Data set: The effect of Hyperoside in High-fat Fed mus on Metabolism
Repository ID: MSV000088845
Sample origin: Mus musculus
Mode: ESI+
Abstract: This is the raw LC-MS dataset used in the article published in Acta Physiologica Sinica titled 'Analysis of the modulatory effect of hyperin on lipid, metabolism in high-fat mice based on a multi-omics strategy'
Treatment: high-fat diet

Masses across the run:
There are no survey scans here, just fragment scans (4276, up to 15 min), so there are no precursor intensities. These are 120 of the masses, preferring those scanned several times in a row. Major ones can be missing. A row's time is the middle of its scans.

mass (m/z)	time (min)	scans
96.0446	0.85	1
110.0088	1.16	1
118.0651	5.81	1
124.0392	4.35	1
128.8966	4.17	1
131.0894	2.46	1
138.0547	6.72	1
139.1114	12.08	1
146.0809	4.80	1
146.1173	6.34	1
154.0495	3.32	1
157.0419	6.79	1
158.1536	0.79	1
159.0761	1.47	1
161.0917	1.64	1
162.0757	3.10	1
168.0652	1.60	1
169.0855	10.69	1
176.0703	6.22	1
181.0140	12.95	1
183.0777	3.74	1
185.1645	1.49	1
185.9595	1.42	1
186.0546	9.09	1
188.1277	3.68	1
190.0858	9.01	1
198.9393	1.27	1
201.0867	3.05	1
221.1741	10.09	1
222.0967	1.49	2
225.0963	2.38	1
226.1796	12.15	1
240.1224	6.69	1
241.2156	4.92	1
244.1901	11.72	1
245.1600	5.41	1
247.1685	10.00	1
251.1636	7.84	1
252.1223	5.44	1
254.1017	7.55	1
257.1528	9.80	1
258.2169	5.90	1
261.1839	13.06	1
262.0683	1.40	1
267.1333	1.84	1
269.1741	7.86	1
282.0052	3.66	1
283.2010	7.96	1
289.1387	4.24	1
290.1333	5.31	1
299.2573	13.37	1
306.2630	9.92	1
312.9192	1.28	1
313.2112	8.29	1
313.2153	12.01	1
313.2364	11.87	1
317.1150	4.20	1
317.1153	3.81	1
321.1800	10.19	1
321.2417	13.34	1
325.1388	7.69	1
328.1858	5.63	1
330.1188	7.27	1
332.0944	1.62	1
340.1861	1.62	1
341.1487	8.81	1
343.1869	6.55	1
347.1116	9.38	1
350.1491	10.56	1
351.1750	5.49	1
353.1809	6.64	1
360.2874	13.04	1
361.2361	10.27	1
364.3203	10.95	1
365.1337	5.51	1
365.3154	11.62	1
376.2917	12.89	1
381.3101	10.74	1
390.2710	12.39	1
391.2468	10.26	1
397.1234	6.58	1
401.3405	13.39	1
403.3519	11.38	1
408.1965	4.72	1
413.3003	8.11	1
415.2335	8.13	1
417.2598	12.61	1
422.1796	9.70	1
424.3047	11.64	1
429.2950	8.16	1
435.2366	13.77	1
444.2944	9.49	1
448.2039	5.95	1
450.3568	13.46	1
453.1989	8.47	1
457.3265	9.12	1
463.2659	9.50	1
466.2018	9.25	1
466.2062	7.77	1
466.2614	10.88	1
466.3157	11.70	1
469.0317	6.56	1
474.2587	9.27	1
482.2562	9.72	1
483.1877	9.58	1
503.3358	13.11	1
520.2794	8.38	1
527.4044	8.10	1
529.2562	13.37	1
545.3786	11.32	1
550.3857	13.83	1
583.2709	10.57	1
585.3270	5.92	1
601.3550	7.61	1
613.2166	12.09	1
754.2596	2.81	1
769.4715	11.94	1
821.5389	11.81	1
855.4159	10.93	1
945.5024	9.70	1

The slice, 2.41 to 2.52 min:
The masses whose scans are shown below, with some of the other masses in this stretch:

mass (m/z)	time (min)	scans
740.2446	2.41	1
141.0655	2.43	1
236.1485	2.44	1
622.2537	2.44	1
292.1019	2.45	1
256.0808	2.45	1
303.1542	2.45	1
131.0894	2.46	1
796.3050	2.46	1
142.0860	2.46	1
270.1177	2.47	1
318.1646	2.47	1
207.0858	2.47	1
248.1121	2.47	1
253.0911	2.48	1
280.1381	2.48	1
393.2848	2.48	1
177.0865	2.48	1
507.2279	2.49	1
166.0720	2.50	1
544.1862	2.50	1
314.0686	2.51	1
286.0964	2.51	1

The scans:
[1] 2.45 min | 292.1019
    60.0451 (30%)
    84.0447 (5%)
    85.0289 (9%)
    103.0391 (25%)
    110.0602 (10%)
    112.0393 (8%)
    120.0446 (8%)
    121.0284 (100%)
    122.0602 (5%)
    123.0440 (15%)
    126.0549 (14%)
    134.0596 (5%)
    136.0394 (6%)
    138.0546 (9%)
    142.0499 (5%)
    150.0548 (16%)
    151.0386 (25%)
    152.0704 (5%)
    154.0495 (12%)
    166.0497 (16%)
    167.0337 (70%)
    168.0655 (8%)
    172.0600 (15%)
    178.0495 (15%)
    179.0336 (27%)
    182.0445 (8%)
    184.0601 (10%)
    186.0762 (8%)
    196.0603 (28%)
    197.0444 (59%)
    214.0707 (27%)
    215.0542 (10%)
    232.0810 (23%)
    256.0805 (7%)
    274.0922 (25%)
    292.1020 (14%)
The ion is C11H18NO8+. (p = 1.00). Class: Organooxygen compounds.
Annotated peaks: m/z 60.0451 C2H6NO+; m/z 84.0447 C4H6NO+; m/z 85.0289 C4H5O2+; m/z 103.0391 C4H7O3+; m/z 110.0602 C6H8NO+; m/z 112.0393 C5H6NO2+; m/z 120.0446 C7H6NO+; m/z 121.0284 C7H5O2+; m/z 122.0602 C7H8NO+; m/z 123.0440 C7H7O2+; m/z 126.0549 C6H8NO2+; m/z 134.0596 C8H8NO+; m/z 136.0394 C7H6NO2+; m/z 138.0546 C7H8NO2+; m/z 142.0499 C6H8NO3+; m/z 150.0548 C8H8NO2+; m/z 151.0386 C8H7O3+; m/z 152.0704 C8H10NO2+; m/z 154.0495 C7H8NO3+; m/z 166.0497 C8H8NO3+; m/z 167.0337 C8H7O4+; m/z 168.0655 C8H10NO3+; m/z 172.0600 C7H10NO4+; m/z 178.0495 C9H8NO3+; m/z 179.0336 C9H7O4+; m/z 182.0445 C8H8NO4+; m/z 184.0601 C8H10NO4+; m/z 186.0762 C8H12NO4+; m/z 196.0603 C9H10NO4+; m/z 197.0444 C9H9O5+; m/z 214.0707 C9H12NO5+; m/z 215.0542 C9H11O6+; m/z 232.0810 C9H14NO6+; m/z 256.0805 C11H14NO6+; m/z 274.0922 C11H16NO7+; m/z 292.1020 precursor

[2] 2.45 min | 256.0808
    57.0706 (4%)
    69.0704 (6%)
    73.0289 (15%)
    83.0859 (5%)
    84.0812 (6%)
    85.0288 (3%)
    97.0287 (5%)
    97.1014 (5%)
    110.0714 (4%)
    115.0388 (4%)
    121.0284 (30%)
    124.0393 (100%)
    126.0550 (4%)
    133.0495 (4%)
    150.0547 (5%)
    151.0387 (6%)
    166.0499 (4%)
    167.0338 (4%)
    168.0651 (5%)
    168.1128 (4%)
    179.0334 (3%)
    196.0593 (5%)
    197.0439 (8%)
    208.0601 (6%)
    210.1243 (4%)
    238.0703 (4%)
[M+H]+ of C11H13NO6; best candidate, uncertain: ribosylnicotinic acid, O=C([O-])c1ccc[n+](C2OC(CO)C(O)C2O)c1. (p = 0.69).
Ranked candidates for C11H13NO6 [M+H]+: ribosylnicotinic acid, O=C([O-])c1ccc[n+](C2OC(CO)C(O)C2O)c1: 0.69; O=C([O-])c1ccc[n+](C2OCC(O)C(O)C2O)c1: 0.10; something else: 0.21
Annotated peaks: m/z 57.0706 C4H9+; m/z 69.0704 C5H9+; m/z 73.0289 C3H5O2+; m/z 83.0859 C6H11+; m/z 84.0812 C5H10N+; m/z 97.0287 C5H5O2+; m/z 115.0388 C5H7O3+; m/z 121.0284 C7H5O2+; m/z 124.0393 C6H6NO2+; m/z 133.0495 C5H9O4+; m/z 150.0547 C8H8NO2+; m/z 151.0387 C8H7O3+; m/z 167.0338 C8H7O4+; m/z 168.0651 C8H10NO3+; m/z 197.0439 C9H9O5+; m/z 208.0601 C10H10NO4+; m/z 238.0703 C11H12NO5+

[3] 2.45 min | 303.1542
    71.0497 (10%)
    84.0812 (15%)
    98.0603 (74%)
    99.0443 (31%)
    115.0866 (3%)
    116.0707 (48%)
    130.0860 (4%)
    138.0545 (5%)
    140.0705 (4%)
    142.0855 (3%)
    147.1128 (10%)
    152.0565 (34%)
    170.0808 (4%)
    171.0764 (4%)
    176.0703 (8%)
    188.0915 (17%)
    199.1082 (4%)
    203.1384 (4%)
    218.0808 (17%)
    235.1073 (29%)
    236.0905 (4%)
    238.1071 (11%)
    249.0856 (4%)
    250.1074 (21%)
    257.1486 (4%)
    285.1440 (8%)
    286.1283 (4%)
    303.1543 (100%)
[M+H]+ of C13H22N2O6; best candidate, uncertain: Mycosporine glutaminol, COC1=C(NC(CO)CCC(N)=O)CC(O)(CO)CC1=O. (p = 0.61). Class: Carboxylic acids and derivatives.
Ranked candidates for C13H22N2O6 [M+H]+: Mycosporine glutaminol, COC1=C(NC(CO)CCC(N)=O)CC(O)(CO)CC1=O: 0.61; Mycosporine-ornithine, COC1=C(NCCCC(N)C(=O)O)CC(O)(CO)CC1=O: 0.07; something else: 0.32
Annotated peaks: m/z 71.0497 C4H7O+; m/z 84.0812 C5H10N+; m/z 98.0603 C5H8NO+; m/z 99.0443 C5H7O2+; m/z 115.0866 C5H11N2O+; m/z 116.0707 C5H10NO2+; m/z 130.0860 C6H12NO2+; m/z 138.0545 C7H8NO2+; m/z 140.0705 C7H10NO2+; m/z 147.1128 C6H15N2O2+; m/z 170.0808 C8H12NO3+; m/z 171.0764 C7H11N2O3+; m/z 176.0703 C10H10NO2+; m/z 188.0915 C8H14NO4+; m/z 199.1082 C9H15N2O3+; m/z 203.1384 C9H19N2O3+; m/z 218.0808 C12H12NO3+; m/z 235.1073 C12H15N2O3+; m/z 238.1071 C12H16NO4+; m/z 250.1074 C13H16NO4+; m/z 257.1486 C12H21N2O4+; m/z 285.1440 C13H21N2O5+; m/z 286.1283 C13H20NO6+; m/z 303.1543 precursor

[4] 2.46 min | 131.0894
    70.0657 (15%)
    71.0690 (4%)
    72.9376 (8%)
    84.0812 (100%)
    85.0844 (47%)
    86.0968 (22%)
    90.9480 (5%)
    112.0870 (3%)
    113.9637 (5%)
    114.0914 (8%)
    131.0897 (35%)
The ion is C6H12NO2+. What was isolated is the M+1 isotope of that ion. (p = 0.96)

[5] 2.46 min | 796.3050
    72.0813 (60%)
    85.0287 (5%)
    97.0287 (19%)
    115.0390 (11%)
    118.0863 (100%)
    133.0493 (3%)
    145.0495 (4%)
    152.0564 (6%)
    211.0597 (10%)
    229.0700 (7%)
Low-mass fragments fit 118.0863 C5H12NO2+, 115.0390 C5H7O3+, 97.0287 C5H5O2+.

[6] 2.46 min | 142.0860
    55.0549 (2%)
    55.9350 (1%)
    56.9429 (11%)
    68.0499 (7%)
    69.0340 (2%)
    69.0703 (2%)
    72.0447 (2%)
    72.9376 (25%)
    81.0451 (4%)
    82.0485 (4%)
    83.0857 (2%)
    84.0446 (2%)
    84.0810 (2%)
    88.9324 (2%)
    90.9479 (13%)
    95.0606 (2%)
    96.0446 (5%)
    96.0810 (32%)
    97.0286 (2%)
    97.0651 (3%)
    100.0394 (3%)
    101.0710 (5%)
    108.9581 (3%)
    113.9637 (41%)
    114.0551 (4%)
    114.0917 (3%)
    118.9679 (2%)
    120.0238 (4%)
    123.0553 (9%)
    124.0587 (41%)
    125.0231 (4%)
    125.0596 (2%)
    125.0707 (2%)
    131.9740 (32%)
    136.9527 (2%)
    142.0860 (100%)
The ion is C7H12NO2+. Possibly formed in the source. Much of the strong signal is not assigned to this ion.

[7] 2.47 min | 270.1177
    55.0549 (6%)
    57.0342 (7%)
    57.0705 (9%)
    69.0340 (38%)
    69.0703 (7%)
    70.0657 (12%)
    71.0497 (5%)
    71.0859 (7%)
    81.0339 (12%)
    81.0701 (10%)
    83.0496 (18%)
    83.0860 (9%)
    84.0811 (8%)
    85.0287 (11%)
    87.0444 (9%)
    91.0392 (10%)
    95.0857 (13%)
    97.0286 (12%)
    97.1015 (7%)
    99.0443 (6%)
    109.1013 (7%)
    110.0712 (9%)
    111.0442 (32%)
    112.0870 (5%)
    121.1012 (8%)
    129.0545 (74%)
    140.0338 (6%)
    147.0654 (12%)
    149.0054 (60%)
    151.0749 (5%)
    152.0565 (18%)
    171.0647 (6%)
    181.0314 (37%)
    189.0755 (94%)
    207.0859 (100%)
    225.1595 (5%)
Best ion formula, uncertain: C9H20NO8+. (p = 0.70).
Annotated peaks: m/z 55.0549 C4H7+; m/z 57.0342 C3H5O+; m/z 57.0705 C4H9+; m/z 69.0340 C4H5O+; m/z 69.0703 C5H9+; m/z 70.0657 C4H8N+; m/z 71.0497 C4H7O+; m/z 71.0859 C5H11+; m/z 81.0339 C5H5O+; m/z 81.0701 C6H9+; m/z 83.0496 C5H7O+; m/z 83.0860 C6H11+; m/z 84.0811 C5H10N+; m/z 85.0287 C4H5O2+; m/z 87.0444 C4H7O2+; m/z 91.0392 C3H7O3+; m/z 95.0857 C7H11+; m/z 97.0286 C5H5O2+; m/z 97.1015 C7H13+; m/z 99.0443 C5H7O2+; m/z 109.1013 C8H13+; m/z 111.0442 C6H7O2+; m/z 129.0545 C6H9O3+; m/z 140.0338 C6H6NO3+; m/z 147.0654 C6H11O4+; m/z 171.0647 C8H11O4+; m/z 189.0755 C8H13O5+; m/z 207.0859 C8H15O6+

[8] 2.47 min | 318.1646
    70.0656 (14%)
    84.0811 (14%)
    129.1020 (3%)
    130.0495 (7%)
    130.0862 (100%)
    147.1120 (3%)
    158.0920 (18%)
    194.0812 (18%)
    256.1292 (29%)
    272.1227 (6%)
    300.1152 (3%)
Ranked ion formulas (unconfirmed): C15H29NO2PS+ 0.12; C13H24N3O6+ 0.08. Low-mass fragments fit 158.0920 C6H12N3O2+, 130.0862 C6H12NO2+, 130.0495 C5H8NO3+, 84.0811 C5H10N+, 70.0656 C4H8N+.

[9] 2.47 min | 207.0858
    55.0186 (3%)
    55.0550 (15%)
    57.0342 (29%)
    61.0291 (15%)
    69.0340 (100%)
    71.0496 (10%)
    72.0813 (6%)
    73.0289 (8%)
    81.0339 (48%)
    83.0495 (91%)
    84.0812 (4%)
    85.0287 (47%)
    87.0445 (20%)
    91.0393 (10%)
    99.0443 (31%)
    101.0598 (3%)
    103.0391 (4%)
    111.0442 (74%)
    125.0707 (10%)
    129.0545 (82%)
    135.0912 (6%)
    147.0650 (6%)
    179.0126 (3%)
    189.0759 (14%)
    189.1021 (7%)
The ion is C8H15O6+. (p = 1.00).
Ranked candidates for C8H14O6 [M+H]+: CC(=O)OC1COC(CO)C(O)C1O: 0.17; CC(=O)OC1C(CO)OCC(O)C1O: 0.09; [(4R)-3,5-dihydroxy-2-(hydroxymethyl)oxan-4-yl] acetate, CC(=O)OC1C(O)COC(CO)C1O: 0.08; something else: 0.66
Annotated peaks: m/z 55.0550 C4H7+; m/z 57.0342 C3H5O+; m/z 61.0291 C2H5O2+; m/z 69.0340 C4H5O+; m/z 71.0496 C4H7O+; m/z 73.0289 C3H5O2+; m/z 81.0339 C5H5O+; m/z 83.0495 C5H7O+; m/z 85.0287 C4H5O2+; m/z 87.0445 C4H7O2+; m/z 91.0393 C3H7O3+; m/z 99.0443 C5H7O2+; m/z 111.0442 C6H7O2+; m/z 129.0545 C6H9O3+; m/z 147.0650 C6H11O4+; m/z 189.0759 C8H13O5+

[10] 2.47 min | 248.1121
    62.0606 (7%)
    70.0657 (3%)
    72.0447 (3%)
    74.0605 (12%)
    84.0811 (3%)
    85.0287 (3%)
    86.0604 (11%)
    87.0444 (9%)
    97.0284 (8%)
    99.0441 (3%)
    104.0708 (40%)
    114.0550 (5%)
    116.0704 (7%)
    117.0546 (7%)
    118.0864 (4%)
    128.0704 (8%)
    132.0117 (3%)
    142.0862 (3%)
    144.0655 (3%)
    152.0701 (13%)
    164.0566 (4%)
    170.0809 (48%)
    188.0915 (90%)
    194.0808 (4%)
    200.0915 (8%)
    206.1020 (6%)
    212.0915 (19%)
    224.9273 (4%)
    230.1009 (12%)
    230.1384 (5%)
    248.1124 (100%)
The ion is C10H18NO6+. (p = 1.00).
Annotated peaks: m/z 62.0606 C2H8NO+; m/z 74.0605 C3H8NO+; m/z 86.0604 C4H8NO+; m/z 87.0444 C4H7O2+; m/z 97.0284 C5H5O2+; m/z 104.0708 C4H10NO2+; m/z 114.0550 C5H8NO2+; m/z 116.0704 C5H10NO2+; m/z 117.0546 C5H9O3+; m/z 118.0864 C5H12NO2+; m/z 128.0704 C6H10NO2+; m/z 152.0701 C8H10NO2+; m/z 170.0809 C8H12NO3+; m/z 188.0915 C8H14NO4+; m/z 200.0915 C9H14NO4+; m/z 206.1020 C8H16NO5+; m/z 212.0915 C10H14NO4+; m/z 248.1124 precursor

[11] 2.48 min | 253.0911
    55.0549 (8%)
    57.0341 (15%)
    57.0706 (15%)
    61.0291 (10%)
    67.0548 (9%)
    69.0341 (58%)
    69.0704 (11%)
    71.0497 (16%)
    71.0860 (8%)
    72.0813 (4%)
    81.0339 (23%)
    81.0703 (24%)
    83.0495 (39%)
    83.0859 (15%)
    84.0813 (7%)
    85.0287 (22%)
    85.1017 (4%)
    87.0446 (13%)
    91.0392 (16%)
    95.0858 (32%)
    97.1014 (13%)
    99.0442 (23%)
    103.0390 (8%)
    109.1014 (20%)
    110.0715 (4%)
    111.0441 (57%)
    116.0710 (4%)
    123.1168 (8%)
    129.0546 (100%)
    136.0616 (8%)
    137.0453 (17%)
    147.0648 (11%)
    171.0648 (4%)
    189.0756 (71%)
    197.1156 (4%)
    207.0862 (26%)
C9H17O8+; most likely C9H16O8 as [M+H]+. No structure assigned. (p = 0.97).
Ranked candidates for C9H16O8 [M+H]+: [(2R,3R,4R,5R)-2,3,4,5,6-pentahydroxyhexyl] 2-oxopropanoate, CC(=O)C(=O)OCC(O)C(O)C(O)C(O)CO: 0.24; something else: 0.76
Annotated peaks: m/z 55.0549 C4H7+; m/z 57.0341 C3H5O+; m/z 57.0706 C4H9+; m/z 61.0291 C2H5O2+; m/z 67.0548 C5H7+; m/z 69.0341 C4H5O+; m/z 69.0704 C5H9+; m/z 71.0497 C4H7O+; m/z 71.0860 C5H11+; m/z 81.0339 C5H5O+; m/z 81.0703 C6H9+; m/z 83.0495 C5H7O+; m/z 83.0859 C6H11+; m/z 85.0287 C4H5O2+; m/z 87.0446 C4H7O2+; m/z 91.0392 C3H7O3+; m/z 95.0858 C7H11+; m/z 97.1014 C7H13+; m/z 99.0442 C5H7O2+; m/z 103.0390 C4H7O3+; m/z 111.0441 C6H7O2+; m/z 129.0546 C6H9O3+; m/z 137.0453 C4H9O5+; m/z 147.0648 C6H11O4+; m/z 171.0648 C8H11O4+; m/z 189.0756 C8H13O5+; m/z 207.0862 C8H15O6+

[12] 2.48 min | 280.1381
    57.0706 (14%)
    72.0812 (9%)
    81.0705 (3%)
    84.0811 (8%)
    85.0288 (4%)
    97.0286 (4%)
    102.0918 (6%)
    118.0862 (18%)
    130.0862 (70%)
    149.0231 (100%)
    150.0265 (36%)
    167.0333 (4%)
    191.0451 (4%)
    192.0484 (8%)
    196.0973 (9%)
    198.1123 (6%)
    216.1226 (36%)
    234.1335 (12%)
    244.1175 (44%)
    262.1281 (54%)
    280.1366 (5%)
C11H22NO7+; most likely C11H21NO7 as [M+H]+. No structure assigned. (p = 0.97). Class: Carboxylic acids and derivatives.
Annotated peaks: m/z 57.0706 C4H9+; m/z 72.0812 C4H10N+; m/z 84.0811 C5H10N+; m/z 97.0286 C5H5O2+; m/z 102.0918 C5H12NO+; m/z 118.0862 C5H12NO2+; m/z 130.0862 C6H12NO2+; m/z 149.0231 C8H5O3+; m/z 196.0973 C10H14NO3+; m/z 198.1123 C10H16NO3+; m/z 216.1226 C10H18NO4+; m/z 234.1335 C10H20NO5+; m/z 244.1175 C11H18NO5+; m/z 262.1281 C11H20NO6+; m/z 280.1366 precursor

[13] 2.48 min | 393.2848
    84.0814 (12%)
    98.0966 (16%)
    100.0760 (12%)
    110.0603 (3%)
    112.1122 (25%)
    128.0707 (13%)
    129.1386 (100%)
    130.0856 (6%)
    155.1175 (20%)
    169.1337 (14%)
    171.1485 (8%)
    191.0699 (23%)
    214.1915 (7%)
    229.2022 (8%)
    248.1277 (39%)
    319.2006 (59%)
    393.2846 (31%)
C21H37N4O3+; most likely C21H36N4O3 as [M+H]+. No structure assigned. (p = 0.92).
Ranked candidates for C21H36N4O3 [M+H]+: COc1ccc(C=CC(=O)NCCCNCCCCNCCCN)cc1OC (in silico): 0.15; something else: 0.85
Annotated peaks: m/z 84.0814 C5H10N+; m/z 98.0966 C6H12N+; m/z 100.0760 C5H10NO+; m/z 112.1122 C7H14N+; m/z 128.0707 C6H10NO2+; m/z 129.1386 C7H17N2+; m/z 130.0856 C6H12NO2+; m/z 155.1175 C8H15N2O+; m/z 169.1337 C9H17N2O+; m/z 171.1485 C9H19N2O+; m/z 191.0699 C11H11O3+; m/z 214.1915 C11H24N3O+; m/z 229.2022 C11H25N4O+; m/z 248.1277 C14H18NO3+; m/z 319.2006 C18H27N2O3+; m/z 393.2846 precursor

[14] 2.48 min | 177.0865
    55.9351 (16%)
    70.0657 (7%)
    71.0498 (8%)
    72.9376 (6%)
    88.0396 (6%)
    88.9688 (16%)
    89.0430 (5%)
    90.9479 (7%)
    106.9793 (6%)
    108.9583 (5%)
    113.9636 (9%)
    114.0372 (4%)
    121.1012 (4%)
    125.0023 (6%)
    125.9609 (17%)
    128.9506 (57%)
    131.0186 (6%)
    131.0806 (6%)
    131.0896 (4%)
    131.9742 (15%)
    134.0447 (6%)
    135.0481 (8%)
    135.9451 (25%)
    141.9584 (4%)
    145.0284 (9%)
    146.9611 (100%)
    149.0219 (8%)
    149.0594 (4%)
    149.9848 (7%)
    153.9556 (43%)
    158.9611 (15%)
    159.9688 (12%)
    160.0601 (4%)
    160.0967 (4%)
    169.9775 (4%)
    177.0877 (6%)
Reads as inorganic or metal-containing ion. (p = 0.80)

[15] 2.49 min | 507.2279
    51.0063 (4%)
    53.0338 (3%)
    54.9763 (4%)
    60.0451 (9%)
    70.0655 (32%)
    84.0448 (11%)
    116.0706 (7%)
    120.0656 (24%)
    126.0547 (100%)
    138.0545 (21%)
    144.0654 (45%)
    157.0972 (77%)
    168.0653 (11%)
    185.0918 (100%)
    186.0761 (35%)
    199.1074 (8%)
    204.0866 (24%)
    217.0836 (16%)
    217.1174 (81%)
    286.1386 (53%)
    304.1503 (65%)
Best ion formula, uncertain: C20H35N4O11+. (p = 0.55).
Ranked candidates for C20H34N4O11 [M+H]+: COC(=O)C(CCC(N)=O)NC(=O)C(C)NC(=O)C(C)OC1C(O)C(CO)OC(O)C1NC(C)=O: 0.05; CC(=O)NC1C(OC(C)C(NC(=O)C2CCCN2C(=O)C(N)CO)C(=O)O)OC(CO)C(O)C1O (in silico): 0.03; CC(=O)NC1C(OCC(N)C(=O)N2CCCC2C(=O)NC(C(=O)O)C(C)O)OC(CO)C(O)C1O (in silico): 0.03; something else: 0.89
Annotated peaks: m/z 60.0451 C2H6NO+; m/z 70.0655 C4H8N+; m/z 84.0448 C4H6NO+; m/z 116.0706 C5H10NO2+; m/z 120.0656 C4H10NO3+; m/z 126.0547 C6H8NO2+; m/z 138.0545 C7H8NO2+; m/z 144.0654 C6H10NO3+; m/z 157.0972 C7H13N2O2+; m/z 168.0653 C8H10NO3+; m/z 185.0918 C8H13N2O3+; m/z 186.0761 C8H12NO4+; m/z 199.1074 C9H15N2O3+; m/z 204.0866 C8H14NO5+; m/z 217.0836 C11H11N3O2+•; m/z 217.1174 C9H17N2O4+; m/z 304.1503 C12H22N3O6+

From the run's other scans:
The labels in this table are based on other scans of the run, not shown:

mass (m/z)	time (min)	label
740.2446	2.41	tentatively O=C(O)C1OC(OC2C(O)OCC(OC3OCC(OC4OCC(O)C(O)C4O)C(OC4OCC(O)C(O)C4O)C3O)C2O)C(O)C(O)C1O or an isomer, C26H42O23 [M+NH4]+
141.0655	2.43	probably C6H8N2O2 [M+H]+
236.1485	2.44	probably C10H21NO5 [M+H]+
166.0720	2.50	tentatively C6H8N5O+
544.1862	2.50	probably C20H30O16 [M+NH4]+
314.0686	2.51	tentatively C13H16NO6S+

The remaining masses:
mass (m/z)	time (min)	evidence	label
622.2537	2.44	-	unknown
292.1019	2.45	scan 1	C11H18NO8+
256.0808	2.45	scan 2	tentatively ribosylnicotinic acid, C11H13NO6 [M+H]+
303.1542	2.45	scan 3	tentatively Mycosporine glutaminol, C13H22N2O6 [M+H]+
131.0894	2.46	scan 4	perhaps an isotope peak of C6H12NO2+
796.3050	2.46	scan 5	unknown
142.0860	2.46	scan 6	probably C7H12NO2+ (the spectrum may be mixed)
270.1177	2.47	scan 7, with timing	probably [M+NH4]+ of the molecule that gives 253.0911 (C9H16O8)
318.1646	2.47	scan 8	unknown
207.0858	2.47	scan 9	C8H15O6+
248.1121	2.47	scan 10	C10H18NO6+
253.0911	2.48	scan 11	probably C9H16O8 [M+H]+
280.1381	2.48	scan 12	probably C11H21NO7 [M+H]+
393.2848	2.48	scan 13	probably C21H36N4O3 [M+H]+
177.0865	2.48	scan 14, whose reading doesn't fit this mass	unknown
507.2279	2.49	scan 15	tentatively C20H35N4O11+
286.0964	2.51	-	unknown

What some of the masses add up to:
- At 2.48 min, 2 masses probably come from one molecule, C9H16O8: 253.0911 [M+H]+ and 270.1177 [M+NH4]+.